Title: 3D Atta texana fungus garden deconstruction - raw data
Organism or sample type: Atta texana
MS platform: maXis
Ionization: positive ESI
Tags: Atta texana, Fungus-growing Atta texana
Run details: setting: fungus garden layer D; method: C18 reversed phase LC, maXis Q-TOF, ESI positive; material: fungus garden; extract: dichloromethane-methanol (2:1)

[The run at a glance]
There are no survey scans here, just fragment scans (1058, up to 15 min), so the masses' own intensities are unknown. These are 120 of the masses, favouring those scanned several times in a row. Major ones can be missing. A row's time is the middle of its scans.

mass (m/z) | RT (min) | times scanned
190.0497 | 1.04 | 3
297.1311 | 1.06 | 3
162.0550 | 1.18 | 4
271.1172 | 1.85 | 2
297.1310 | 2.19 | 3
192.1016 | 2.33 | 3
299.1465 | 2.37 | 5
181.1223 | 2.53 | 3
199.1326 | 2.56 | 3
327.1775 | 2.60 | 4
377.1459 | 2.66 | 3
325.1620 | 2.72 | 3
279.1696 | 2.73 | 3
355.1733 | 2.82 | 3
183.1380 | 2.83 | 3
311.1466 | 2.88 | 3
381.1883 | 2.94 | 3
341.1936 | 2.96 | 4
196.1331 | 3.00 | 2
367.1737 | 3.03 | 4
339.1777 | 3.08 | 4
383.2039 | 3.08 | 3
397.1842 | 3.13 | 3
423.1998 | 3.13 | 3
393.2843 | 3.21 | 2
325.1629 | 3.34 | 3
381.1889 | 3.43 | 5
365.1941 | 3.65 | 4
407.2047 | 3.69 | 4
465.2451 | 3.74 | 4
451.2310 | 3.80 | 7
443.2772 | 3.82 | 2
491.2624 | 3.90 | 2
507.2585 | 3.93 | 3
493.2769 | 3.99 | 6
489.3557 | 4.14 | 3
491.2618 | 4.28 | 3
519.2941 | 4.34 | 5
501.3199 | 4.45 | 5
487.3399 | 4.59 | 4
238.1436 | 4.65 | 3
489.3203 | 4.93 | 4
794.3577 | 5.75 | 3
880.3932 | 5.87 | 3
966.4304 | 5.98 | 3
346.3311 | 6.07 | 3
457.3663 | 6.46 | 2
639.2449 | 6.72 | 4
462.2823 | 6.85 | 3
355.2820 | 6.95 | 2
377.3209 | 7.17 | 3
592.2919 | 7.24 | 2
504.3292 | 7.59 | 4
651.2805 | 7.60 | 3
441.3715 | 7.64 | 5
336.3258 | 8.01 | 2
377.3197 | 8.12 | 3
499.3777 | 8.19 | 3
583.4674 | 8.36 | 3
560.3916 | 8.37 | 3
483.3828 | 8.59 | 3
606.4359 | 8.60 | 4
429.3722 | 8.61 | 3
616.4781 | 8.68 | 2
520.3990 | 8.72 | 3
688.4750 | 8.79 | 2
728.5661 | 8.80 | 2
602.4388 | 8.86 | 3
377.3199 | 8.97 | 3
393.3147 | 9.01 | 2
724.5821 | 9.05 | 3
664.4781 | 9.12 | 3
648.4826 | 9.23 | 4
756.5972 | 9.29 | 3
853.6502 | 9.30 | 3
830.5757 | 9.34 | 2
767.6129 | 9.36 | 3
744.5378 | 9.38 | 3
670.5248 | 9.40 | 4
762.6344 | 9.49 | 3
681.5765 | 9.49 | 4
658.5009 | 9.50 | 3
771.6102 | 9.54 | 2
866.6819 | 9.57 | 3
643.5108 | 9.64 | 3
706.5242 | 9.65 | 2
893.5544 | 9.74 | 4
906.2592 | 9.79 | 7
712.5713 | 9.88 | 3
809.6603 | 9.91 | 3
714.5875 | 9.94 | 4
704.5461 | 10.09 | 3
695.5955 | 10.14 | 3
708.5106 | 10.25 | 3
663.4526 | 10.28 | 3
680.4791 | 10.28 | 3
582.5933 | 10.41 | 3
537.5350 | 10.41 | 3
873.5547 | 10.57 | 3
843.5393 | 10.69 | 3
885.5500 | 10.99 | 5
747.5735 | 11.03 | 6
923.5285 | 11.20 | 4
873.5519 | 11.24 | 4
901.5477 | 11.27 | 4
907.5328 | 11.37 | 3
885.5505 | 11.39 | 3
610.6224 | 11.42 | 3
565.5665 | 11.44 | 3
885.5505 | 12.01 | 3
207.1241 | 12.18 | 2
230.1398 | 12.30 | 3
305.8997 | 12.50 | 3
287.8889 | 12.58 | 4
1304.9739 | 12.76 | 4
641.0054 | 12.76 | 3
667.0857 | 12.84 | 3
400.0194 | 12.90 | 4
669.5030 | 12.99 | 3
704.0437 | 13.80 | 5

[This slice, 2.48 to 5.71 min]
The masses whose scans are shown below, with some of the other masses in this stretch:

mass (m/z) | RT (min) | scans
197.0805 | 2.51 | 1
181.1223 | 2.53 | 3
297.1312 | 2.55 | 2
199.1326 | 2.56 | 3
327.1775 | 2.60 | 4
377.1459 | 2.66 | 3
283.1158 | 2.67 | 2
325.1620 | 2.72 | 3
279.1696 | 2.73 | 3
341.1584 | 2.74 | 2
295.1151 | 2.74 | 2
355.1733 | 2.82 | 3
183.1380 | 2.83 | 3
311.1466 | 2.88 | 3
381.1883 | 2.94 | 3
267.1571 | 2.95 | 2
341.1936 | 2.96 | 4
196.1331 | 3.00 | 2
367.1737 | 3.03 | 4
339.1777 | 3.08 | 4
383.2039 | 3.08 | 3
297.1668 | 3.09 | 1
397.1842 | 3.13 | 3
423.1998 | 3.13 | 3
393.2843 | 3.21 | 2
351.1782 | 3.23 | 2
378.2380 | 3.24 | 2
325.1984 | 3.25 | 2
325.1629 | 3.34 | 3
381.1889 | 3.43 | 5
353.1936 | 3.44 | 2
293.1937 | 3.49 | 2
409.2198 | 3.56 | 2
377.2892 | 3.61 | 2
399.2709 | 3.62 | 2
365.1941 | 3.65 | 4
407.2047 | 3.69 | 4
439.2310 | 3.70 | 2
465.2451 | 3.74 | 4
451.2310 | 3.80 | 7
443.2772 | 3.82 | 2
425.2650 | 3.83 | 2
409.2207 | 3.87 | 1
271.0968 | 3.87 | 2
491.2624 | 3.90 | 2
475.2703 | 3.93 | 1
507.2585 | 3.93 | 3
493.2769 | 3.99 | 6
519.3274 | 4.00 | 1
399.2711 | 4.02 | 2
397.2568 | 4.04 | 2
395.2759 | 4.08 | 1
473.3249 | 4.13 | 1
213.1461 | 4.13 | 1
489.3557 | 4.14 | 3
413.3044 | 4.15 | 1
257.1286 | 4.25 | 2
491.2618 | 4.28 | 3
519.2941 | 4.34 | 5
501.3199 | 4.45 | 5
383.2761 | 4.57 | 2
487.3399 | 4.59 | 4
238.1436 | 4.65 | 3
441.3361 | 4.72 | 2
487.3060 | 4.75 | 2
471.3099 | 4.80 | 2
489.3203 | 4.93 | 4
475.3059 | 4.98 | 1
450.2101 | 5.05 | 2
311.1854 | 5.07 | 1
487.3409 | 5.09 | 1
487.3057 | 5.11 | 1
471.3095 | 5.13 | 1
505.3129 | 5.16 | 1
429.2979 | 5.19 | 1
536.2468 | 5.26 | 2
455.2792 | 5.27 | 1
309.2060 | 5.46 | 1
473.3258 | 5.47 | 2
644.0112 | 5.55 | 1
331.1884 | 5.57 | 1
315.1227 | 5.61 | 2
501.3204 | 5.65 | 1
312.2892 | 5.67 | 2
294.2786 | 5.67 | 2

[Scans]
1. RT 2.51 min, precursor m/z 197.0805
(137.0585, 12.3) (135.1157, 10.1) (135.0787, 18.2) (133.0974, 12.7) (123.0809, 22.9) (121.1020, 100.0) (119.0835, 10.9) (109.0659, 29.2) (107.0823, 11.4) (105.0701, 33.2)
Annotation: The ion is C10H13O4+.
Possible structures for C10H12O4 [M+H]+ (probability): Cantharidin, CC12C(=O)OC(=O)C1(C)C1CCC2O1: 0.25; 1,4-dimethyl-5,10-dioxatricyclo[5.3.0.04,8]decane-6,9-dione, CC12CCC3(C)OC(=O)C1C3C(=O)O2: 0.05; Jatamanin b, C=C1C2OC(=O)C3C1CC(O)C3(C)O2: 0.03; none of these: 0.67

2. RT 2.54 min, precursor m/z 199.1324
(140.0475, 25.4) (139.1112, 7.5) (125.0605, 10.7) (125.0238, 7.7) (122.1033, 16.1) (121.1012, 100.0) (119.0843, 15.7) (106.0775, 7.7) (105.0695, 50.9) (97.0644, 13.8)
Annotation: The ion is C11H19O3+.

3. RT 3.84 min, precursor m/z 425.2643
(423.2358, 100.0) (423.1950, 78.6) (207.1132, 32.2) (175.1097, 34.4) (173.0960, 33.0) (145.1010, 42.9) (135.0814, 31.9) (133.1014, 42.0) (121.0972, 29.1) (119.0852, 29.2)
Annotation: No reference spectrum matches. No confident formula. Small ions: 145.1010 C11H13+, 133.1014 C10H13+, 121.0972 C4H13N2O2+, 119.0852 C9H11+.

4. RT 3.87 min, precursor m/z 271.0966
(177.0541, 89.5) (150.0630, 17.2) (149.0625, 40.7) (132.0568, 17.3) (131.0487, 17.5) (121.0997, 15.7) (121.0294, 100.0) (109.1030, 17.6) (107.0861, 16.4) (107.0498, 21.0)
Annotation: C16H15O4+; most likely C16H14O4 as [M+H]+. No structure assigned.

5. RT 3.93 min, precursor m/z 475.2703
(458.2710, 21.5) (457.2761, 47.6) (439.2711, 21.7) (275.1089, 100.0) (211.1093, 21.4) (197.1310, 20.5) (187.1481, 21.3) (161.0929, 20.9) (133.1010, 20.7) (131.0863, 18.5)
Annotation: Best ion formula, uncertain: C27H39O7+. A better scan would help confirm this.

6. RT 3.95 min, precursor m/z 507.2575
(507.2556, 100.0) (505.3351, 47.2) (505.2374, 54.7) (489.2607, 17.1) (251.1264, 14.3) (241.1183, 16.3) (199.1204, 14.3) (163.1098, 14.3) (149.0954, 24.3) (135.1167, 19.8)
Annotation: Best ion formula, uncertain: C27H39O9+. A better scan would help confirm this.

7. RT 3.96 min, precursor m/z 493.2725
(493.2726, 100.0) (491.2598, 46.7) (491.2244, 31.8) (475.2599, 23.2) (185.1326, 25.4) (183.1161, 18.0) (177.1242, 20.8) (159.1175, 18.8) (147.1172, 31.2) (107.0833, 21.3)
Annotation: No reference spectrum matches. No confident formula. Small ions: 159.1175 C12H15+, 147.1172 C11H15+.

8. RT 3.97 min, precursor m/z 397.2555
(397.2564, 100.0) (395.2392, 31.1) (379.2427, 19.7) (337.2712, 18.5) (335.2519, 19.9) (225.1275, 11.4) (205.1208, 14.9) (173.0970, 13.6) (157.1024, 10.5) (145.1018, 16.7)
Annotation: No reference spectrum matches. No confident formula. Small ions: 145.1018 C11H13+.

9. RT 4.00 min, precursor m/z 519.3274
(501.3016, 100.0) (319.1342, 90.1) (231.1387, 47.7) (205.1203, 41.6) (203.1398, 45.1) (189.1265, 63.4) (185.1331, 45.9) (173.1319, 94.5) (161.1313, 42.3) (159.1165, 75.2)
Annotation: Best ion formula, uncertain: C28H48NaO7+. A better scan would help confirm this.

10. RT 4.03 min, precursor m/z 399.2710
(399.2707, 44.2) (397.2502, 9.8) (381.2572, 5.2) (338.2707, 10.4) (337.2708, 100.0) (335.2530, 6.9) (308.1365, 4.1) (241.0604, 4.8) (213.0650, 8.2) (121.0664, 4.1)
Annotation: Best ion formula, uncertain: C20H40NaO6+. A better scan would help confirm this.

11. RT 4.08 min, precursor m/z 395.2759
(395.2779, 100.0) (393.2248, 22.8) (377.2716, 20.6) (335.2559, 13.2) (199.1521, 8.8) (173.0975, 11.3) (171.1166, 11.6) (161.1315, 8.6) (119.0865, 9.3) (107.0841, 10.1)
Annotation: The ion is C21H40NaO5+. Another ion of the same compound would help confirm this.

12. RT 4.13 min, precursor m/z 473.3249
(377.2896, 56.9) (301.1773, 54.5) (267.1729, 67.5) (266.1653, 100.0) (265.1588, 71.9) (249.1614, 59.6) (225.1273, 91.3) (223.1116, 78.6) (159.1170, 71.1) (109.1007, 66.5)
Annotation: Best ion formula, uncertain: C29H45O5+. A better scan would help confirm this.

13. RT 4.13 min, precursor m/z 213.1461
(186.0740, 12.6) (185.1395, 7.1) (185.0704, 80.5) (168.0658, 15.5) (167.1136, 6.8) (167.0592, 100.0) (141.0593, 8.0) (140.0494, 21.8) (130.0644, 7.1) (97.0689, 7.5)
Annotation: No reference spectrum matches. No confident formula.

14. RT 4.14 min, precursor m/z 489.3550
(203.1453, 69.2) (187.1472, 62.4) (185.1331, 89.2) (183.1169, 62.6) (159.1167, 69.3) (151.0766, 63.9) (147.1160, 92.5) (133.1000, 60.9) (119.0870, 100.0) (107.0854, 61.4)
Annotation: Best ion formula, uncertain: C30H49O5+.

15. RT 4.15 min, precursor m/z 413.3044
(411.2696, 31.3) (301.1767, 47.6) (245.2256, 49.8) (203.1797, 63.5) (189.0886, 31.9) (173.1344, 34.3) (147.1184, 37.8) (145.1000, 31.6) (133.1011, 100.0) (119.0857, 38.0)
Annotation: The ion is C27H41O3+.

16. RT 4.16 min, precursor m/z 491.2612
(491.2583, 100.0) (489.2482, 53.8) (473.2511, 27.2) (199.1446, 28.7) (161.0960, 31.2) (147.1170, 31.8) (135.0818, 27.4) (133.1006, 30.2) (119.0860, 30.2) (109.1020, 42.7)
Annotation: Best ion formula, uncertain: C25H40NaO8+.

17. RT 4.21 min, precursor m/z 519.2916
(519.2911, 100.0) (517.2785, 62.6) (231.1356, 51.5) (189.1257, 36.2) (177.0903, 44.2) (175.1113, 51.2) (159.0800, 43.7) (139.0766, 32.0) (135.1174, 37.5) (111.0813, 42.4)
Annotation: Best ion formula, uncertain: C27H44NaO8+.

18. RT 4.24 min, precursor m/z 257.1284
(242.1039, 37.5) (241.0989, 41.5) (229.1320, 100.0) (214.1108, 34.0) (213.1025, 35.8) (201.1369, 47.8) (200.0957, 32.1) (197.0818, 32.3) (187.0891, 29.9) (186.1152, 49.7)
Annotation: The ion is C15H17N2O2+. A better scan would help confirm this.

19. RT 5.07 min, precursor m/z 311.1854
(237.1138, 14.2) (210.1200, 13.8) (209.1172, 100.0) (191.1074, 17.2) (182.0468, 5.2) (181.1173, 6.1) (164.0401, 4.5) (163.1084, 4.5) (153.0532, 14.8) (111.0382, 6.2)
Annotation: Best ion formula, uncertain: C17H27O5+. A better scan would help confirm this.

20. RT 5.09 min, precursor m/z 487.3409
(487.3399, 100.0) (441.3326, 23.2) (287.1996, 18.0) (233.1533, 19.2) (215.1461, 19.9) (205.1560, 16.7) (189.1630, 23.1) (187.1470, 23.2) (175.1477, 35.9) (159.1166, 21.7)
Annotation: The ion is C30H47O5+.

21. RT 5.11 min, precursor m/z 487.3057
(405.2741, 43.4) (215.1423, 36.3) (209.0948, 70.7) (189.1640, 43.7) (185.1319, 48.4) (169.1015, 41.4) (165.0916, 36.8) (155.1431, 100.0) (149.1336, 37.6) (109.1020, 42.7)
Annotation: Best ion formula, uncertain: C29H43O6+. A better scan would help confirm this.

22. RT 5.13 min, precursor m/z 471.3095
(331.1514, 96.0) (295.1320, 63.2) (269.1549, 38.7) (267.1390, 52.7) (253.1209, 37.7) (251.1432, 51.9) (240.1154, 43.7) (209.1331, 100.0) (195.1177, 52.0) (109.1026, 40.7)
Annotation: The ion is C29H43O5+. A better scan would help confirm this.

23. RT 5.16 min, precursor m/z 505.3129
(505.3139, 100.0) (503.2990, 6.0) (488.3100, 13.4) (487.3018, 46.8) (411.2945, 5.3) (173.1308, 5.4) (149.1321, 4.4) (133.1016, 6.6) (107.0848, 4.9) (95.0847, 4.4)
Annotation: The ion is C27H46NaO7+.

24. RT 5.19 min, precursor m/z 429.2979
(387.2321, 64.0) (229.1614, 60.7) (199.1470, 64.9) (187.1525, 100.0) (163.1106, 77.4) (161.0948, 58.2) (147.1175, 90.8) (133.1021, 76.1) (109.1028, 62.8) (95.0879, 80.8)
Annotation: Best ion formula, uncertain: C27H41O4+. A better scan would help confirm this.

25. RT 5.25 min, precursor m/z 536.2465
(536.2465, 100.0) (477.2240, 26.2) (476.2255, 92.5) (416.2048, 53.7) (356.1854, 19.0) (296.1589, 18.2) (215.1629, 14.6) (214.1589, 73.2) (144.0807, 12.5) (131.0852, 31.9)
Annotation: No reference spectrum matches. No confident formula. Neutral losses: C2H4O2 to 476.2255, C6H12O6 to 356.1854. Small ions: 144.0807 C10H10N+, 131.0852 C10H11+.

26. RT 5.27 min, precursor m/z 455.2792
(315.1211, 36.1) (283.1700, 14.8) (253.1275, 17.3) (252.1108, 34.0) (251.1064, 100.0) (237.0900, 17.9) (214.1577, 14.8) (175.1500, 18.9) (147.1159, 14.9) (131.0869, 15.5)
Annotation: Best ion formula, uncertain: C28H39O5+.

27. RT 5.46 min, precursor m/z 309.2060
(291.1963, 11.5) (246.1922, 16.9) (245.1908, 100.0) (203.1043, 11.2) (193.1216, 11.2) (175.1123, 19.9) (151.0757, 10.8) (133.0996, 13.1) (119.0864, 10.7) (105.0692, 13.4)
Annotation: The ion is C18H29O4+. A better scan would help confirm this.

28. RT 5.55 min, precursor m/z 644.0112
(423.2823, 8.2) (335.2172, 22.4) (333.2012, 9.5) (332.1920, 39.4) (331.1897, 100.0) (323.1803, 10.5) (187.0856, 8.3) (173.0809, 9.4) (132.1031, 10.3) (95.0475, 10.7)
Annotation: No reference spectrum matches. No confident formula.

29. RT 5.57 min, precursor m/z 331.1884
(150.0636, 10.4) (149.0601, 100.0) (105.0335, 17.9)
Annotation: [M+Na]+ of C18H28O4; best candidate, uncertain: 2-(2-heptoxyethoxy)ethyl benzoate, CCCCCCCOCCOCCOC(=O)c1ccccc1.
Possible structures for C18H28O4 [M+Na]+ (probability): 2-(2-heptoxyethoxy)ethyl benzoate, CCCCCCCOCCOCCOC(=O)c1ccccc1: 0.57; none of these: 0.43

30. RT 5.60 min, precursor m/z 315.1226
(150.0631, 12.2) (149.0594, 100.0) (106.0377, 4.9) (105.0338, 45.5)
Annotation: [M+H]+ of C18H18O5, probably Diethylene glycol dibenzoate, O=C(OCCOCCOC(=O)c1ccccc1)c1ccccc1.
Possible structures for C18H18O5 [M+H]+ (probability): Diethylene glycol dibenzoate, O=C(OCCOCCOC(=O)c1ccccc1)c1ccccc1: 0.84; none of these: 0.16

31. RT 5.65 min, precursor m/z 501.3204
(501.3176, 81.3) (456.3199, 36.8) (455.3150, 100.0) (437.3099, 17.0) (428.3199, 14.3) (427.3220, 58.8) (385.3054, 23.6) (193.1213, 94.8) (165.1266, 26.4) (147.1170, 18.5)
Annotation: C30H45O6+; most likely C30H44O6 as [M+H]+. No structure assigned.

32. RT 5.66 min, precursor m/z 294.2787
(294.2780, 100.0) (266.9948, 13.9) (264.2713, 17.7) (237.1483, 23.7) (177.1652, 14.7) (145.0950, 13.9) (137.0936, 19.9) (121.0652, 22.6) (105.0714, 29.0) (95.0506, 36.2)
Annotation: Best ion formula, uncertain: C19H36NO+. A better scan would help confirm this.

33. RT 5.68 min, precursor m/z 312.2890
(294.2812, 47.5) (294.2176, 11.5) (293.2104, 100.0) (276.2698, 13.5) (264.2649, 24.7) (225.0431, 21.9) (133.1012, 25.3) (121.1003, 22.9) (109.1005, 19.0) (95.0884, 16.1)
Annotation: The ion is C19H38NO2+. Much of the strong signal is not assigned to this ion.

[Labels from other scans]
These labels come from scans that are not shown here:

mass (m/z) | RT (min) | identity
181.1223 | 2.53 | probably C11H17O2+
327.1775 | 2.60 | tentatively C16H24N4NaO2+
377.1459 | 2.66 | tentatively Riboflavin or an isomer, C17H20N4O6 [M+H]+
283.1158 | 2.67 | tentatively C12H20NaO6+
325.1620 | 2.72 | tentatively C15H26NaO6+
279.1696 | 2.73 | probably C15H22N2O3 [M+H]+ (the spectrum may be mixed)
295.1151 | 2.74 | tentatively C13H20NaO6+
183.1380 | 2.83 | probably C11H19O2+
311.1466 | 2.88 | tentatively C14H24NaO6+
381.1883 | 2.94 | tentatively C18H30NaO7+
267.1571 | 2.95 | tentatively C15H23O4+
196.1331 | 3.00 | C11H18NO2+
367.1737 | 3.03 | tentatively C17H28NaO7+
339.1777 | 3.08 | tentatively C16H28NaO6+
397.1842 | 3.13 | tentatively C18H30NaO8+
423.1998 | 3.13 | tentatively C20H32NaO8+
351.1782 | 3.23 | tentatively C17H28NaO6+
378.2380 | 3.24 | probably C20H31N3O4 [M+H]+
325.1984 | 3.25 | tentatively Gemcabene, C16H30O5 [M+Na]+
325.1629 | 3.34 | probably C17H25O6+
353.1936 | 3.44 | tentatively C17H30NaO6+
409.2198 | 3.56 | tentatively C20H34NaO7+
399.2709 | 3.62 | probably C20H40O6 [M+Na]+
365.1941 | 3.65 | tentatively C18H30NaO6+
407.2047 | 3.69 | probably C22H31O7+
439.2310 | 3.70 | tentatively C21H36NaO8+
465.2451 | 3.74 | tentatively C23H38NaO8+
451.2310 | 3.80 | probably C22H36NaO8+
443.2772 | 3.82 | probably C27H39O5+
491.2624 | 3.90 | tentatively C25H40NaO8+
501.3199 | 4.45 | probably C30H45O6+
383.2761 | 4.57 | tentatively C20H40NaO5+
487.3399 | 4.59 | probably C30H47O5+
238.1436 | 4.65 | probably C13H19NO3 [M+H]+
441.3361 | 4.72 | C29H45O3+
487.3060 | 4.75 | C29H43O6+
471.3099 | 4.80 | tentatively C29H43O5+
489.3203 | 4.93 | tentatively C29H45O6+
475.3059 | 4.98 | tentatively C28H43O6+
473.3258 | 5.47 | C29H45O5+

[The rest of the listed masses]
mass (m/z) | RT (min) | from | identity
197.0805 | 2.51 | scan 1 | C10H13O4+
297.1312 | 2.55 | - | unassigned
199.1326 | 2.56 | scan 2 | C11H19O3+
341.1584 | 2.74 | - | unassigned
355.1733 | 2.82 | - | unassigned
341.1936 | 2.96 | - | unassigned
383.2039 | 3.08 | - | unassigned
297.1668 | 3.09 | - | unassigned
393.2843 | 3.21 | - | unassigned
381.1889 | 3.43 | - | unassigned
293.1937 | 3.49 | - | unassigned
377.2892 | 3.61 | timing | probably [M+H]+ of the molecule that gives 399.2709 (C20H40O6)
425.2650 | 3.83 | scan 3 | unassigned
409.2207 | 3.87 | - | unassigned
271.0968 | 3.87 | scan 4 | probably C16H14O4 [M+H]+
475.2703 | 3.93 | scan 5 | tentatively C27H39O7+
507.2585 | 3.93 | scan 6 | tentatively C27H39O9+
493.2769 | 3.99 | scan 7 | unassigned
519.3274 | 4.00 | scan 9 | tentatively C28H48NaO7+
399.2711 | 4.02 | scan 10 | tentatively C20H40NaO6+
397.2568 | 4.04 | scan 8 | unassigned
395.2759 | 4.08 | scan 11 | probably C21H40NaO5+
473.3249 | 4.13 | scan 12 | tentatively C29H45O5+
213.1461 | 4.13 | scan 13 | unassigned
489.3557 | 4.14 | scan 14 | tentatively C30H49O5+
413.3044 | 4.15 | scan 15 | probably C27H41O3+
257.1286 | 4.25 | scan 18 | probably C15H17N2O2+
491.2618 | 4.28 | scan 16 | tentatively C25H40NaO8+
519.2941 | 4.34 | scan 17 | tentatively C27H44NaO8+
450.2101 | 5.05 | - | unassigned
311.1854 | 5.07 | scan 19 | tentatively C17H27O5+
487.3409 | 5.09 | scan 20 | C30H47O5+
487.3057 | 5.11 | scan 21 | tentatively C29H43O6+
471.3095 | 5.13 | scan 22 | probably C29H43O5+
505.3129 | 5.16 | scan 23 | C27H46NaO7+
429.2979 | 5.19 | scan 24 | tentatively C27H41O4+
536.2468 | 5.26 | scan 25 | unassigned
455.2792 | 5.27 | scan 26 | tentatively C28H39O5+
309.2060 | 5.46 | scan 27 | probably C18H29O4+
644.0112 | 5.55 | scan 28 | unassigned
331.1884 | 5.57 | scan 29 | tentatively 2-(2-heptoxyethoxy)ethyl benzoate, C18H28O4 [M+Na]+, usually a lab contaminant
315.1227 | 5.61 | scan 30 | likely Diethylene glycol dibenzoate, C18H18O5 [M+H]+, usually a lab contaminant
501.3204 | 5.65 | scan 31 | probably C30H44O6 [M+H]+
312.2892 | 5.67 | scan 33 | probably C19H38NO2+ (the spectrum may be mixed)
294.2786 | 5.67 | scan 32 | tentatively C19H36NO+

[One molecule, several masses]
- At 3.62 min, 2 masses probably come from one molecule, C20H40O6: 399.2709 [M+Na]+ and 377.2892 [M+H]+.